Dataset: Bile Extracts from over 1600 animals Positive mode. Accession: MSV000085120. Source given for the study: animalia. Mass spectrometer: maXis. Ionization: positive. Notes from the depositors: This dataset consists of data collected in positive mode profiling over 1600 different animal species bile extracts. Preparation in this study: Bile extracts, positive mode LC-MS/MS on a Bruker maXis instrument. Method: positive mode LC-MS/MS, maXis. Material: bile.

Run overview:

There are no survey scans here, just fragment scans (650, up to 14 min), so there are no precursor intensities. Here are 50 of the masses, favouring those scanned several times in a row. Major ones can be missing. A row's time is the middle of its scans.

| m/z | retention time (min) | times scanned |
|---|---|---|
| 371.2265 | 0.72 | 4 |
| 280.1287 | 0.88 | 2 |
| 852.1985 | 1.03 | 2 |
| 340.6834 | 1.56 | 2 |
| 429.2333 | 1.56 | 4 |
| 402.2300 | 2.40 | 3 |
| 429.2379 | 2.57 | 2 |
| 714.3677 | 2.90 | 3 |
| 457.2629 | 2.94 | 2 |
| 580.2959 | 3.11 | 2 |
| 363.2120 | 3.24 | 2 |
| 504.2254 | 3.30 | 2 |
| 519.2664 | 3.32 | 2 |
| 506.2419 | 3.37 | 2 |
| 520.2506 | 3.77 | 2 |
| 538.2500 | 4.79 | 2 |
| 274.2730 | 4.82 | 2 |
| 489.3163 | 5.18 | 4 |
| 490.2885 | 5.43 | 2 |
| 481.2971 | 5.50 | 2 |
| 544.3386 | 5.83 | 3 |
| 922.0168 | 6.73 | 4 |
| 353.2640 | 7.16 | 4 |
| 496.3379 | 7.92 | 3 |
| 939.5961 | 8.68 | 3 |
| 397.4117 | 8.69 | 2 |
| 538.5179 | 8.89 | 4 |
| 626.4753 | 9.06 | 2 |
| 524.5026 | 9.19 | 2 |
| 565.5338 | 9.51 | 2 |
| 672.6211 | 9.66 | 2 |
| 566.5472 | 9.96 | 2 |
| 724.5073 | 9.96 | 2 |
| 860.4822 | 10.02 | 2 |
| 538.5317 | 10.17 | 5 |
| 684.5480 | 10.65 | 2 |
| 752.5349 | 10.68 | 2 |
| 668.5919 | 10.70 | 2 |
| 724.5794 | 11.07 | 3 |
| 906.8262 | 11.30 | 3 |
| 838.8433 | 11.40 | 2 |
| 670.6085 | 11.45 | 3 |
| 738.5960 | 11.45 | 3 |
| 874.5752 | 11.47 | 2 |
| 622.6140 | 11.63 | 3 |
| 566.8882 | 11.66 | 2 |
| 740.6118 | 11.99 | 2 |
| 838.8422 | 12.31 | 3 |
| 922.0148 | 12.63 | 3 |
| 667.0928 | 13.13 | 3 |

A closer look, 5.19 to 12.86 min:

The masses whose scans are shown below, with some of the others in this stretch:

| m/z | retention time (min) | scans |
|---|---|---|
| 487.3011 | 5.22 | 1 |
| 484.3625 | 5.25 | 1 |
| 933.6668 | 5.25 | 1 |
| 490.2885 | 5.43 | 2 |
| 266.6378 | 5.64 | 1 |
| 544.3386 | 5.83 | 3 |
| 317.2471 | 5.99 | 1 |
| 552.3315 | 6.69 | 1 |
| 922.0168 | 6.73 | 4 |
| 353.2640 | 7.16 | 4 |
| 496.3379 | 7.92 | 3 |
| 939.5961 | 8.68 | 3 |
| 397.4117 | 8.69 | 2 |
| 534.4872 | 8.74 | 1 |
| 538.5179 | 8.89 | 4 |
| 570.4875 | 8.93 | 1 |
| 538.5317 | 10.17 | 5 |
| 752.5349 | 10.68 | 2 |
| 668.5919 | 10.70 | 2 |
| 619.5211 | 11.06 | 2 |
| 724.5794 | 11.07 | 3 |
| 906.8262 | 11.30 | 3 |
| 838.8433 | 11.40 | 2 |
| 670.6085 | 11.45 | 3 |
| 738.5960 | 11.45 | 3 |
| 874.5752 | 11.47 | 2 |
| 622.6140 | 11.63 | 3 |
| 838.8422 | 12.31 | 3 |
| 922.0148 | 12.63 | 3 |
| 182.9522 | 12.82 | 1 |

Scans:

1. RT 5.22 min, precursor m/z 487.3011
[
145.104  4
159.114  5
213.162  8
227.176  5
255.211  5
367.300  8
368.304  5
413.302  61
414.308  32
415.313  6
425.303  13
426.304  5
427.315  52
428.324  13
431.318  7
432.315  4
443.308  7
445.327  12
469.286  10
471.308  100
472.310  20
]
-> Tentative composition C29H43O6+. A better scan would help confirm this.

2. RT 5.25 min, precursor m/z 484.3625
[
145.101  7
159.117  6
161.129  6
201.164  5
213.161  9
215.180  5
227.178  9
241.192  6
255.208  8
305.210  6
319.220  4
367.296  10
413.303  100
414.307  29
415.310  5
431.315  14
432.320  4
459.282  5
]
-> C27H50NO6+; most likely C27H46O6 as [M+NH4]+. No structure assigned. Class: Steroids and steroid derivatives.
Ranked candidates for C27H46O6 [M+NH4]+:
CC(CCCC(C)(O)C(=O)O)C1CCC2C3C(O)CC4CC(O)CCC4(C)C3CC(O)C12C (0.18)
CC(CCCC(CO)C(=O)O)C1CCC2C3C(O)CC4CC(O)CCC4(C)C3CC(O)C12C (0.09)
CC(CCC(O)C(C)C(=O)O)C1CCC2C3C(O)CC4CC(O)CCC4(C)C3CC(O)C12C (0.07)
other (0.66)
Assigned peaks:
145.101 C11H13+
159.117 C12H15+
201.164 C15H21+
213.161 C16H21+
215.180 C16H23+
227.178 C17H23+
241.192 C18H25+
255.208 C19H27+
367.296 C26H39O+
413.303 C27H41O3+
431.315 C27H43O4+ loss of 2 H2O + NH3

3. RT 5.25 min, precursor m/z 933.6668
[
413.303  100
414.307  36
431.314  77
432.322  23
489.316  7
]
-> Elutes with scan 2, and together they fit one molecule, C27H46O6, as [M+NH4]+ there and [2M+H]+ here. That would make the ion C54H93O12+.
Assigned peaks:
413.303 C27H41O3+
431.314 C27H43O4+

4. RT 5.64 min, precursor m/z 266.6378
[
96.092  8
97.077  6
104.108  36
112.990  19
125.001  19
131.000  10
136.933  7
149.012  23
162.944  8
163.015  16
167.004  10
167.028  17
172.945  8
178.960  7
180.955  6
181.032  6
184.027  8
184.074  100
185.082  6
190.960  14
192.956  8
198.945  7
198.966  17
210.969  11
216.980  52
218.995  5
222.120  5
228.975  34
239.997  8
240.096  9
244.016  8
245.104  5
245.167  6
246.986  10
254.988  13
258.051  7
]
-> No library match. No confident formula.

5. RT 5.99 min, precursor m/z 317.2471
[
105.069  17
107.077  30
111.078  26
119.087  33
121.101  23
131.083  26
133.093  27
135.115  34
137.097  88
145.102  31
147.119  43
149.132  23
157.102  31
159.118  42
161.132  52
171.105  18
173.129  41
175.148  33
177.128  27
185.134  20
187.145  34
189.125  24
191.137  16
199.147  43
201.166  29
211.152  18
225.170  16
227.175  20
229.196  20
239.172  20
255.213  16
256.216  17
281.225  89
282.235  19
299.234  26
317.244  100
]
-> Composition C21H33O2+; not identified further.
Ranked candidates for C21H32O2 [M+H]+:
5beta-pregnan-3,20-dione, CC(=O)C1CCC2C3CCC4CC(=O)CCC4(C)C3CCC12C (0.11)
C=CC1(C)CCC=C2C1CCC1C(C)(C(=O)OC)CCCC21C (0.08)
CC(=O)C1CCC2C3CCC4(C)CC(=O)CCC4C3CCC12C (0.03)
other (0.78)
Assigned peaks:
105.069 C8H9+
119.087 C9H11+ loss of C12H22O2
121.101 C9H13+ loss of C12H20O2
137.097 C9H13O+ loss of C12H20O
145.102 C11H13+ loss of C10H20O2
149.132 C11H17+ loss of C10H16O2
157.102 C12H13+ loss of C9H20O2
159.118 C12H15+ loss of C9H18O2
161.132 C12H17+ loss of C9H16O2
175.148 C13H19+ loss of C8H14O2
177.128 C12H17O+ loss of C9H16O
185.134 C14H17+ loss of C7H16O2
189.125 C13H17O+ loss of C8H16O
199.147 C15H19+ loss of C6H14O2
229.196 C17H25+ loss of C4H8O2
255.213 C19H27+ loss of C2H6O2
281.225 C21H29+ loss of 2 H2O
299.234 C21H31O+ loss of H2O
317.244 C21H33O2+ precursor

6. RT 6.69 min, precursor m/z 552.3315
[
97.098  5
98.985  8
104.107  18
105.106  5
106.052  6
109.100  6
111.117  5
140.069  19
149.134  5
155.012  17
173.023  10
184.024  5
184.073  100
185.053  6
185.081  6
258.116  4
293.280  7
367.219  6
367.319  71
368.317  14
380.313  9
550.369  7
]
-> A weak lead: LPS 20:1, C26H50NO9P, [M+H]+.
Assigned peaks:
98.985 H4O4P+
104.107 C5H14NO+
109.100 C8H13+
111.117 C8H15+
140.069 C7H10NO2+
184.024 C7H6NO5+
184.073 C5H15NO4P+
185.081 C9H13O4+
293.280 C20H37O+
367.319 C23H43O3+ loss of C3H8NO6P
368.317 C22H42NO3+ loss of C4H9O6P
380.313 C23H42NO3+ loss of C3H9O6P

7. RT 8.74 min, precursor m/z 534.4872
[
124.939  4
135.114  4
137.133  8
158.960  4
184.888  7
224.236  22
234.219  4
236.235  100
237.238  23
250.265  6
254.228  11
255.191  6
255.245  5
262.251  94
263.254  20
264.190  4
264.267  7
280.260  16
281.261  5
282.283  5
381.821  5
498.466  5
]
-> Tentative composition C34H64NO3+.
Assigned peaks:
137.133 C10H17+
224.236 C15H30N+
234.219 C16H28N+
236.235 C16H30N+
262.251 C18H32N+
264.267 C18H34N+
498.466 C34H60NO+ loss of 2 H2O

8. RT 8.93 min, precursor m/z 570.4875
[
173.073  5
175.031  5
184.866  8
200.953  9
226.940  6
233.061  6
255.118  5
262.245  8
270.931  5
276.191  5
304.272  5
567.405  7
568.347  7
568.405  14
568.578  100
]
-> Tentative composition C35H65NNaO3+. This ion alone may not settle the call.

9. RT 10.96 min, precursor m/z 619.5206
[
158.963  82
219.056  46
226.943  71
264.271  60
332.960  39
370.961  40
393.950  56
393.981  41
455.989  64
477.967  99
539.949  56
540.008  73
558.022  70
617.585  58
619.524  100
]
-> Tentative composition C39H71O5+. This ion alone may not settle the call. Much of the strong signal is not assigned to this ion.

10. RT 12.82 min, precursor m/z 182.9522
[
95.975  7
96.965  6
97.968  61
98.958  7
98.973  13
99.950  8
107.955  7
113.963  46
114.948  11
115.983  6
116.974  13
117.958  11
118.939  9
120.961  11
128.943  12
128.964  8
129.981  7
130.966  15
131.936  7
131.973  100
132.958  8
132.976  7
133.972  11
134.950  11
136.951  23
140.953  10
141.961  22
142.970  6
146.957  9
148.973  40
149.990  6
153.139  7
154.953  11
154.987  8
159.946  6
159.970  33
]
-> Reads as inorganic or metal-containing ion.

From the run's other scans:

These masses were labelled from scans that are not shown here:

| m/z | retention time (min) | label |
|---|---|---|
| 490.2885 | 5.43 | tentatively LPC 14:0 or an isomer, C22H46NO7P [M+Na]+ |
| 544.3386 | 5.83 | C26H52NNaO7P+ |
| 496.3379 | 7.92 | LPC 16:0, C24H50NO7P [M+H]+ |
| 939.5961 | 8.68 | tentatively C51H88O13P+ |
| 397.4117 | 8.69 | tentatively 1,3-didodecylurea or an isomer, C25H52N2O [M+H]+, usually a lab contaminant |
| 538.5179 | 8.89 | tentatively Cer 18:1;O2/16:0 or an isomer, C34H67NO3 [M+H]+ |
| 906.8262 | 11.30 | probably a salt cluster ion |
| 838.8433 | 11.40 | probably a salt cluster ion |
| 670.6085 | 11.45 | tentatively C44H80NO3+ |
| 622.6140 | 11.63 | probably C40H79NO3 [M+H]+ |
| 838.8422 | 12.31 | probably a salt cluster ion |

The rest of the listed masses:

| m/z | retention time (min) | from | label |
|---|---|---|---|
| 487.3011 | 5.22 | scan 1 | tentatively C29H43O6+ |
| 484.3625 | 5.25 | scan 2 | probably C27H46O6 [M+NH4]+ |
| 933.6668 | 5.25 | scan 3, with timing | probably [2M+H]+ of the molecule that gives 484.3625 (C27H46O6) |
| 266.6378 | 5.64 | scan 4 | unassigned |
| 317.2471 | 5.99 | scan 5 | C21H33O2+ |
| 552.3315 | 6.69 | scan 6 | tentatively LPS 20:1, C26H50NO9P [M+H]+ |
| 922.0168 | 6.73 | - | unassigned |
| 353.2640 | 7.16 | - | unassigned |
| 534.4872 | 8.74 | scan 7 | tentatively C34H64NO3+ |
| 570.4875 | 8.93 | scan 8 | tentatively C35H65NNaO3+ |
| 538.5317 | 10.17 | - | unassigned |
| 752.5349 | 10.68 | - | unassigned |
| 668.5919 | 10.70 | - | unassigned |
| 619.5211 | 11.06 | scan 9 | tentatively C39H71O5+ (the spectrum may be mixed) |
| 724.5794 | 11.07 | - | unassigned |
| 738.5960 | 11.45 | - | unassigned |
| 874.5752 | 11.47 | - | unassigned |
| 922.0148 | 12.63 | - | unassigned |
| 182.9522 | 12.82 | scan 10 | probably an inorganic or metal-containing ion |

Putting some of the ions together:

- At 5.25 min, 2 masses probably come from one molecule, C27H46O6: 484.3625 [M+NH4]+ and 933.6668 [2M+H]+.